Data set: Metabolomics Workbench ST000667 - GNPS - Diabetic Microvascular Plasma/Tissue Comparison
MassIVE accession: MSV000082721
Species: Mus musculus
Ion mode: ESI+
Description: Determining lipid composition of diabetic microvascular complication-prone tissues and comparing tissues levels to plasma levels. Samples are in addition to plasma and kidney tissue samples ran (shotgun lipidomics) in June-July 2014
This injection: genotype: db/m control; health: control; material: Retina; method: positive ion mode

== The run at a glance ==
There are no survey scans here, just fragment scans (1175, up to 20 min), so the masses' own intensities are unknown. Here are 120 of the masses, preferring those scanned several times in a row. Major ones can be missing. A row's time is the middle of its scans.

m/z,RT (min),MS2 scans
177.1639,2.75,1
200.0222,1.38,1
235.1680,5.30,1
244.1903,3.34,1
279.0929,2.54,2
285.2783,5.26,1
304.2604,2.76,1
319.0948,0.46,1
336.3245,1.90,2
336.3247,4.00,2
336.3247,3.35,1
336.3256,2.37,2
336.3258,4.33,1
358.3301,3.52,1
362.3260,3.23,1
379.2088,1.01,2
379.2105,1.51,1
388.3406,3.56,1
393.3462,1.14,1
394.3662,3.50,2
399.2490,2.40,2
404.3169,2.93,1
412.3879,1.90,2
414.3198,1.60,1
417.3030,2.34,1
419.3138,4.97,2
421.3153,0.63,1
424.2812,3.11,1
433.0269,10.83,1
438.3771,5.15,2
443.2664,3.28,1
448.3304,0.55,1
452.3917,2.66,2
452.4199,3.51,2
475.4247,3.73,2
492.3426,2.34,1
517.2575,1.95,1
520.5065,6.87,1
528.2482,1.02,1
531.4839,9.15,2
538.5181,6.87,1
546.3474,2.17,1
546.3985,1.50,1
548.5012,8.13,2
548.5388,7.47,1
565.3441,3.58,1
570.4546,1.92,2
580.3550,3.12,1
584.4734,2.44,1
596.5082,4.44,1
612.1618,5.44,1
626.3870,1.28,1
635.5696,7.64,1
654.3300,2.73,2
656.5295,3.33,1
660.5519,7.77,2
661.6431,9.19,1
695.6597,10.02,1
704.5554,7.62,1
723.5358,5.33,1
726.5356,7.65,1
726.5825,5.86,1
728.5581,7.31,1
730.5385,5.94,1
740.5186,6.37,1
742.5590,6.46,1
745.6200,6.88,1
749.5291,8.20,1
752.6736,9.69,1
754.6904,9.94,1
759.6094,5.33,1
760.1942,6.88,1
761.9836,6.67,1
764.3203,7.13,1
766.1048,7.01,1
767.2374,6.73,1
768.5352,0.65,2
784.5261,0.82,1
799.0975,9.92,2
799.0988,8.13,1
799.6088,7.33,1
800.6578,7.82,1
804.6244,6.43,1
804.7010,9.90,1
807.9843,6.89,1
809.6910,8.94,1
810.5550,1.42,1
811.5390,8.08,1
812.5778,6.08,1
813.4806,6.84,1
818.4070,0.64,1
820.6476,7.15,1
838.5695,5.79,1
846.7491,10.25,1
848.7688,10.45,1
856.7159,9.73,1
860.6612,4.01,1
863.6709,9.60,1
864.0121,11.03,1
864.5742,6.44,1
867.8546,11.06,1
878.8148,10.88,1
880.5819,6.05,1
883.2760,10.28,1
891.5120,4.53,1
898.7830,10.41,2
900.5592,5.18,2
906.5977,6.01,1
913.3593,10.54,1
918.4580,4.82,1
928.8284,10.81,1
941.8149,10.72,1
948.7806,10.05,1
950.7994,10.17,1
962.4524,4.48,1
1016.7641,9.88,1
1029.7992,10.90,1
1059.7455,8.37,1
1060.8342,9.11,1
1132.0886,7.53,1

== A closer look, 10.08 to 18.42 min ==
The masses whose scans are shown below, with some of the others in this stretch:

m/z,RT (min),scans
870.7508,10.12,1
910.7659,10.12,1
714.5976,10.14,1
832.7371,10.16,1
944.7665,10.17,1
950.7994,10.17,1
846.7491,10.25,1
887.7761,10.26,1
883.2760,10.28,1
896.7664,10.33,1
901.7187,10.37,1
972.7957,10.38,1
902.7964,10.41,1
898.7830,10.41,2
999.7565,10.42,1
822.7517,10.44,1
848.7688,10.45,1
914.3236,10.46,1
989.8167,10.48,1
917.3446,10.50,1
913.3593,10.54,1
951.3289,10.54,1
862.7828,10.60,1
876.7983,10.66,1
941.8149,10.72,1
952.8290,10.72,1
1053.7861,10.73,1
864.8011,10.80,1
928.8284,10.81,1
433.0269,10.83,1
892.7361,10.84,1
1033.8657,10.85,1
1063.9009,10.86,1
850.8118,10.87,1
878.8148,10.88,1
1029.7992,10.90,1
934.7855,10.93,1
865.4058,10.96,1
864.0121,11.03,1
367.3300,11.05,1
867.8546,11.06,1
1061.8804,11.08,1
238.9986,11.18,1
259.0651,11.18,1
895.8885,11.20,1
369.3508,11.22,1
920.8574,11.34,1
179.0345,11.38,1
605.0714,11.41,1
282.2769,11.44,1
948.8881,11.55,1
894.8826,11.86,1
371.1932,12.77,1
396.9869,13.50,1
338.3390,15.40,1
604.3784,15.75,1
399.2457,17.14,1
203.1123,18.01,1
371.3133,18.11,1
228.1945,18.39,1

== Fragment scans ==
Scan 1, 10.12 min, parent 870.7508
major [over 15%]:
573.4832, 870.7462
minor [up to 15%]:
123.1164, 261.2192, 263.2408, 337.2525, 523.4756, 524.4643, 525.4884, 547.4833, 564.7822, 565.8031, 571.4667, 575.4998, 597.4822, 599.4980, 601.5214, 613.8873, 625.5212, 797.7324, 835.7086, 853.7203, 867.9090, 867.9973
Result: Level 4: C55H100NO6+.
Peaks: 261.2192 = C18H29O+; 524.4643 = C32H62NO4+; 575.4998 = C37H67O4+; 601.5214 = C39H69O4+; 797.7324 = C53H97O4+; 870.7462 = precursor

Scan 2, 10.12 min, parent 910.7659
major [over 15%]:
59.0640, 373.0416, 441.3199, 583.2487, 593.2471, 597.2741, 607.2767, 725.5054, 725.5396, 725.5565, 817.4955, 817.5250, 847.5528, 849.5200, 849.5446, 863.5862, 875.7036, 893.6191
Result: Tentative composition C58H102NO6+. What was isolated is the M+2 isotope of that ion.

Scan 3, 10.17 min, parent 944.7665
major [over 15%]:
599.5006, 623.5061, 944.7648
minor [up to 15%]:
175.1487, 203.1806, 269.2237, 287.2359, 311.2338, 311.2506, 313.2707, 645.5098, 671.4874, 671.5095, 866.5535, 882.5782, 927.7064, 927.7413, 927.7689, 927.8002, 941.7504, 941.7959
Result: Composition C61H102NO6+; not identified further. (p = 0.99).
Peaks: 203.1806 = C15H23+; 287.2359 = C20H31O+; 599.5006 = C39H67O4+; 645.5098 = C40H69O6+; 671.5095 = C41H69NO6+•; 927.7413 = C61H99O6+; 944.7648 = precursor

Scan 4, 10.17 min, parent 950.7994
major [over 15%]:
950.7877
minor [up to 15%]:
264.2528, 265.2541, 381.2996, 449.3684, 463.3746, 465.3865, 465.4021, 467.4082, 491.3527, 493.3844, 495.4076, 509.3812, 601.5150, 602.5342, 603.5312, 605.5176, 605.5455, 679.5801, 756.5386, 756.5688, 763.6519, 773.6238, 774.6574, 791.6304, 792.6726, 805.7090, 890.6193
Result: Tentative composition C61H106NO6+. What was isolated is the M+2 isotope of that ion. (p = 0.54)

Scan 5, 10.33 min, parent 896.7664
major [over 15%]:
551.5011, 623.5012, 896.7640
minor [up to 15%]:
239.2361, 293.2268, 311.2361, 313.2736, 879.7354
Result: triacylglycerol; TG 54:6; C57H98O6; [M+NH4]+.
Peaks: 311.2361 = C22H31O+; 313.2736 = C19H37O3+; 551.5011 = C35H67O4+; 623.5012 = C41H67O4+; 896.7640 = precursor

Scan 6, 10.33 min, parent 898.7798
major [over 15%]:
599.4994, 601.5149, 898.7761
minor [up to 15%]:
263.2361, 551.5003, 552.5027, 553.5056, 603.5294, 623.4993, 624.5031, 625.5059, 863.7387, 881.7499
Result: Level 4: C57H104NO6+.
Peaks: 551.5003 = C35H67O4+; 599.4994 = C39H67O4+; 601.5149 = C39H69O4+; 625.5059 = C40H67NO4+•; 898.7761 = precursor

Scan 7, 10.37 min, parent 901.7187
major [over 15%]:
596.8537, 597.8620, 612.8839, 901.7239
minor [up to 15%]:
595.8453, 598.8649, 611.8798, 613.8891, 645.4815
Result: Comes out with scan 5, and the two masses fit one molecule, C57H98O6, as [M+NH4]+ there and [M+Na]+ here. The ion is then C57H98NaO6+.

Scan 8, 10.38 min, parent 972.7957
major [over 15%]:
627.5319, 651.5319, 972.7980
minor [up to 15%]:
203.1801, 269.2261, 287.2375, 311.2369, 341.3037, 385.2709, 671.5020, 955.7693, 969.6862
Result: triacylglycerol; TG 60:10; C63H102O6; [M+NH4]+.
Peaks: 203.1801 = C15H23+; 269.2261 = C20H29+; 287.2375 = C20H31O+; 311.2369 = C22H31O+; 341.3037 = C21H41O3+; 627.5319 = C41H71O4+; 651.5319 = C43H71O4+; 671.5020 = C45H67O4+; 955.7693 = C63H103O6+; 972.7980 = precursor

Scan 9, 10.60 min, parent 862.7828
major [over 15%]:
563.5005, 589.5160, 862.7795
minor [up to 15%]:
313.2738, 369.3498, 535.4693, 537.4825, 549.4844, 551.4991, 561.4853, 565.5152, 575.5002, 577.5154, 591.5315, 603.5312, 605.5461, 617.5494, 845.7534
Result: Lipid: TG 51:2 (C54H100O6, [M+NH4]+).
Peaks: 549.4844 = C35H65O4+; 561.4853 = C36H65O4+; 563.5005 = C36H67O4+; 565.5152 = C36H69O4+; 575.5002 = C37H67O4+; 577.5154 = C37H69O4+; 589.5160 = C38H69O4+; 591.5315 = C38H71O4+; 603.5312 = C39H71O4+; 605.5461 = C39H73O4+; 845.7534 = C54H101O6+; 862.7795 = precursor

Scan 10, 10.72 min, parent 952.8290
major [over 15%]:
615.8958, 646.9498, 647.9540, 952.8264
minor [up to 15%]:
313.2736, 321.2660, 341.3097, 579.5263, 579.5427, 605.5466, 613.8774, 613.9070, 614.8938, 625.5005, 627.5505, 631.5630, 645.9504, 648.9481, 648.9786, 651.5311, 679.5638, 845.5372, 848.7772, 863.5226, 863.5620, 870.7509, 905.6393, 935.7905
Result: triacylglycerol; TG 58:6; C61H106O6; [M+NH4]+.
Peaks: 313.2736 = C19H37O3+; 605.5466 = C39H73O4+; 631.5630 = C41H75O4+; 651.5311 = C43H71O4+; 679.5638 = C45H75O4+; 870.7509 = C55H100NO6+; 952.8264 = precursor

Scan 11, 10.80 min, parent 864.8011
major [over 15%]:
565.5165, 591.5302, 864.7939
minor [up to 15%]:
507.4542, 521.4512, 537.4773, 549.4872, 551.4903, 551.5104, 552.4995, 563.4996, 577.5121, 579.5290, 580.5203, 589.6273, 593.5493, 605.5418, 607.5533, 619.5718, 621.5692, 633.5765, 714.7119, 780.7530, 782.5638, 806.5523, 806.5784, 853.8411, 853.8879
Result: Composition C54H106NO6+; not identified further. (p = 1.00).
Peaks: 549.4872 = C35H65O4+; 552.4995 = C34H66NO4+; 563.4996 = C36H67O4+; 565.5165 = C36H69O4+; 589.6273 = C41H81O+; 591.5302 = C38H71O4+; 593.5493 = C38H73O4+; 605.5418 = C38H71NO4+•; 714.7119 = C48H92NO2+; 864.7939 = precursor

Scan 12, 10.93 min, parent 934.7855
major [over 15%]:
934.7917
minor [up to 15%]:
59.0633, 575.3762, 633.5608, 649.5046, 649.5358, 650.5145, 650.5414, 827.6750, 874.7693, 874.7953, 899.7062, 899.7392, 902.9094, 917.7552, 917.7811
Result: Tentative composition C60H104NO6+. (p = 0.80).
Peaks: 633.5608 = C44H73O2+; 649.5046 = C42H67NO4+•; 649.5358 = C40H73O6+; 650.5145 = C42H68NO4+; 874.7693 = C58H100NO4+; 917.7552 = C60H101O6+; 934.7917 = precursor

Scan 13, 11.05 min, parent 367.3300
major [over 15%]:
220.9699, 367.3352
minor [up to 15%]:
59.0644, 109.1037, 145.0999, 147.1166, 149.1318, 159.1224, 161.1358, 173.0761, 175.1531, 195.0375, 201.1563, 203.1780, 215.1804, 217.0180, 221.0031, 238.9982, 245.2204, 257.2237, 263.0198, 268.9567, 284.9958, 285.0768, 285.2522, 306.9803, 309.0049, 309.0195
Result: By mass alone: 147.1166 C11H15+.

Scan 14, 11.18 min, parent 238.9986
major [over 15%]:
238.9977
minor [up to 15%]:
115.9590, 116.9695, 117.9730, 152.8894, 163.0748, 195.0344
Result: Reads as inorganic or metal-containing ion. A better scan would help confirm this. (p = 0.70)

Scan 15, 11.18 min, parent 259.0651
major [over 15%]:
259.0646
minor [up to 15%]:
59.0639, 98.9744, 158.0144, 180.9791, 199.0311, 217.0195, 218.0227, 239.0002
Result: Probably not a sample metabolite as such: iron adduct ion, FeC13H17NO+. (p = 0.67)

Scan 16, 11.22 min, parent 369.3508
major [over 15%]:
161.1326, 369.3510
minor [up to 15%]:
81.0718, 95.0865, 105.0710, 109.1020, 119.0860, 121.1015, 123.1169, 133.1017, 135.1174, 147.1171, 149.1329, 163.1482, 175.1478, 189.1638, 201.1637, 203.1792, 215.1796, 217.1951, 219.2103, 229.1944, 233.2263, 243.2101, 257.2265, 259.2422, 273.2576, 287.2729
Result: Composition C27H45+; not identified further. (p = 1.00). Class: Steroids and steroid derivatives.
Peaks: 95.0865 = C7H11+; 105.0710 = C8H9+; 109.1020 = C8H13+; 119.0860 = C9H11+; 121.1015 = C9H13+; 123.1169 = C9H15+; 133.1017 = C10H13+; 135.1174 = C10H15+; 147.1171 = C11H15+; 149.1329 = C11H17+; 161.1326 = C12H17+; 163.1482 = C12H19+; 175.1478 = C13H19+; 189.1638 = C14H21+; 201.1637 = C15H21+; 203.1792 = C15H23+; 215.1796 = C16H23+; 217.1951 = C16H25+; 219.2103 = C16H27+; 229.1944 = C17H25+; 233.2263 = C17H29+; 243.2101 = C18H27+; 257.2265 = C19H29+; 259.2422 = C19H31+; 273.2576 = C20H33+; 287.2729 = C21H35+; 369.3510 = precursor

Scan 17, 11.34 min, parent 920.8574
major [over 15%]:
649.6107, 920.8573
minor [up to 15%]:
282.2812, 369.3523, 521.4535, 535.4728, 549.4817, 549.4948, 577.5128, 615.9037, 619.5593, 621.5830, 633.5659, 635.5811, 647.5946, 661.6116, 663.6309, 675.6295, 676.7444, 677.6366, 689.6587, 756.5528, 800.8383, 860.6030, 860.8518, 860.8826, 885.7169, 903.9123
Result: Level 3: TG 55:1 | C58H110O6 | [M+NH4]+. Sum composition; the individual chains are not resolved.
Peaks: 369.3523 = C27H45+; 521.4535 = C33H61O4+; 535.4728 = C34H63O4+; 621.5830 = C40H77O4+; 647.5946 = C42H79O4+; 649.6107 = C42H81O4+; 661.6116 = C43H81O4+; 663.6309 = C43H83O4+; 675.6295 = C44H83O4+; 920.8573 = precursor

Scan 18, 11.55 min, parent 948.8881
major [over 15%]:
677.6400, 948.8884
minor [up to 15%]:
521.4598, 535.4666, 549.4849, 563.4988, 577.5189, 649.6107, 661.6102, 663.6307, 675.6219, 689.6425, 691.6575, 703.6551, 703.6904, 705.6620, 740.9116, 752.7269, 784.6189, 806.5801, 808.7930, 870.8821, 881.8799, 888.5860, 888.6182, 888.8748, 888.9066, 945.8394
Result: Composition C60H118NO6+; not identified further. (p = 0.95).
Peaks: 549.4849 = C35H65O4+; 577.5189 = C37H69O4+; 649.6107 = C42H81O4+; 661.6102 = C43H81O4+; 663.6307 = C43H83O4+; 677.6400 = C44H85O4+; 689.6425 = C45H85O4+; 691.6575 = C45H87O4+; 703.6551 = C46H87O4+; 948.8884 = precursor

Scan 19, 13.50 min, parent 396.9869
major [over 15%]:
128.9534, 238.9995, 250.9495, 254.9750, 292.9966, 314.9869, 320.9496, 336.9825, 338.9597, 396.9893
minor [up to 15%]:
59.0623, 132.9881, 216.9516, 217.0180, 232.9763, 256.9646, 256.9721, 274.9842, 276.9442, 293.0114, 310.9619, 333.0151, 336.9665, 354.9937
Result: Reads as inorganic or metal-containing ion. (p = 0.80)

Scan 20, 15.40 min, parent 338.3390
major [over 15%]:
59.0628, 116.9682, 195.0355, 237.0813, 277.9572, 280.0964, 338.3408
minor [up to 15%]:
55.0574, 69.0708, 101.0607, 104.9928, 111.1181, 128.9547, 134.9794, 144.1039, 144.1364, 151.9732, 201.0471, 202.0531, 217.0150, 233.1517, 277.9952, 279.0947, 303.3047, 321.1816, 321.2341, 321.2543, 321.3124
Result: Tentative composition C22H44NO+. This spectrum alone may not be enough to confirm it. Some main peaks are unassigned, so the spectrum may be mixed.

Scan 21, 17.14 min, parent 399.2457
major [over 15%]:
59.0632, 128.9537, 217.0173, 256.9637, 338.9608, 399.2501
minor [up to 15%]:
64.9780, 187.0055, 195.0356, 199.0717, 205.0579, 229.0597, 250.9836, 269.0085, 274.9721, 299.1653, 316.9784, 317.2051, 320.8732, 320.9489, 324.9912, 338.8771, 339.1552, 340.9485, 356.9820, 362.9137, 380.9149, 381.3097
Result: Tentative composition C18H40O7P+. Some main peaks are unassigned, so the spectrum may be mixed.

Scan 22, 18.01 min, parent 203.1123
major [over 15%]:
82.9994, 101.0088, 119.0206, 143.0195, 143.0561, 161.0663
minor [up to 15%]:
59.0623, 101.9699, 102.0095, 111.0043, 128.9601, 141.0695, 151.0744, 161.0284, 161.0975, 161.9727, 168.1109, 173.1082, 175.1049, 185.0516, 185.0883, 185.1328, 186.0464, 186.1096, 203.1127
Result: Mass differences fit C3H6 to 161.0663.

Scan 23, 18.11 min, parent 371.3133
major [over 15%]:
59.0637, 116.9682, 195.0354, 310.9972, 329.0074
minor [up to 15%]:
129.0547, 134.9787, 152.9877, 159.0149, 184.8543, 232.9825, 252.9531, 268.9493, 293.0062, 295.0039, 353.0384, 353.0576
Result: Tentative composition C22H43O4+. This spectrum alone may not be enough to confirm it. Some main peaks are unassigned, so the spectrum may be mixed.

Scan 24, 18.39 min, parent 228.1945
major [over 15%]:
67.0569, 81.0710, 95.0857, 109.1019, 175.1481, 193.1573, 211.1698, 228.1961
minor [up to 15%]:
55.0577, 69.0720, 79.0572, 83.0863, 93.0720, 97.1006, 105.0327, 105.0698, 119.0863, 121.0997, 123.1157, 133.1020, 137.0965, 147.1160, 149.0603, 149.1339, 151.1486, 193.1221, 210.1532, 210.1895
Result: Composition C13H26NO2+; not identified further. (p = 1.00).
Peaks: 81.0710 = C6H9+; 83.0863 = C6H11+; 95.0857 = C7H11+; 97.1006 = C7H13+; 105.0698 = C8H9+; 109.1019 = C8H13+; 119.0863 = C9H11+; 123.1157 = C9H15+; 133.1020 = C10H13+; 147.1160 = C11H15+; 151.1486 = C11H19+; 175.1481 = C13H19+; 193.1573 = C13H21O+; 211.1698 = C13H23O2+; 228.1961 = precursor

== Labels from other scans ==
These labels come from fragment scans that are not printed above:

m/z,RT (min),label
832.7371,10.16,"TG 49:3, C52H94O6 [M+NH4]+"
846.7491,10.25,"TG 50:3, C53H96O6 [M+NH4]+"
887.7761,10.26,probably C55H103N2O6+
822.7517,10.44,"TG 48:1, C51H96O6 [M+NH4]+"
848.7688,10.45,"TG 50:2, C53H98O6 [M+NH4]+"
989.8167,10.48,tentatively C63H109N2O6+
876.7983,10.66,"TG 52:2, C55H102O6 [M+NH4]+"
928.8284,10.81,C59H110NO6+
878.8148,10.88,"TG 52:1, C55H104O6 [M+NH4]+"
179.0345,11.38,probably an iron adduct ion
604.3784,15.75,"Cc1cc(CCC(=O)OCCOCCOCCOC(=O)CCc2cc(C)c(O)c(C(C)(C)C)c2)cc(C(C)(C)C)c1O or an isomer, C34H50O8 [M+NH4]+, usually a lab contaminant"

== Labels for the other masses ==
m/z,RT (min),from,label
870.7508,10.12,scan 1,C55H100NO6+
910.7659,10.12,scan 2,perhaps an isotope peak of C58H102NO6+
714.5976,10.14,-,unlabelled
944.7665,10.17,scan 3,C61H102NO6+
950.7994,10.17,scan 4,perhaps an isotope peak of C61H106NO6+
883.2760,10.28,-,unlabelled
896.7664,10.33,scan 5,"TG 54:6, C57H98O6 [M+NH4]+"
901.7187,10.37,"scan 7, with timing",probably [M+Na]+ of the molecule that gives 896.7664 (TG 54:6)
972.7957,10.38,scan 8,"TG 60:10, C63H102O6 [M+NH4]+"
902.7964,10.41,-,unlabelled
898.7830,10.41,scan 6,C57H104NO6+
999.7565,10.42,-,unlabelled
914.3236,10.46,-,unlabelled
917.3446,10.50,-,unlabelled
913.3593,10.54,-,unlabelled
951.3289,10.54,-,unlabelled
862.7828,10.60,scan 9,"TG 51:2, C54H100O6 [M+NH4]+"
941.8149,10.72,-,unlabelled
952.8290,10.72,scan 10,"TG 58:6, C61H106O6 [M+NH4]+"
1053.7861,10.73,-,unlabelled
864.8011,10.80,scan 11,C54H106NO6+
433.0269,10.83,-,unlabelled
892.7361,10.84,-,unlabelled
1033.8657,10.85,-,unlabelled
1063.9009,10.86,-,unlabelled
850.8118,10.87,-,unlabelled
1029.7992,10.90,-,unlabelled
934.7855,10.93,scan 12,tentatively C60H104NO6+
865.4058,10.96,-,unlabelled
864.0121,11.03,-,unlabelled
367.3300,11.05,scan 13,unlabelled
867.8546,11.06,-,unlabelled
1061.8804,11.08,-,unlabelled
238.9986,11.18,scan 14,probably an inorganic or metal-containing ion
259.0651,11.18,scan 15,probably an iron adduct ion
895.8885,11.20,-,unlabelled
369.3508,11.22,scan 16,C27H45+
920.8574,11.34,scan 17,"TG 55:1, C58H110O6 [M+NH4]+"
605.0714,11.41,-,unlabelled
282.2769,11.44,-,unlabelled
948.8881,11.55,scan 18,C60H118NO6+
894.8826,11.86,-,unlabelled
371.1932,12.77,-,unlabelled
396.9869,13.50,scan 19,probably an inorganic or metal-containing ion
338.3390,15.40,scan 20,tentatively C22H44NO+ (the spectrum may be mixed)
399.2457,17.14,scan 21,tentatively C18H40O7P+ (the spectrum may be mixed)
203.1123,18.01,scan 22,unlabelled
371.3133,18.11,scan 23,tentatively C22H43O4+ (the spectrum may be mixed)
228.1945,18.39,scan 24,C13H26NO2+

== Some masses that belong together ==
- At 10.33 min, 2 masses probably come from one molecule, TG 54:6 (C57H98O6): 896.7664 [M+NH4]+ and 901.7187 [M+Na]+.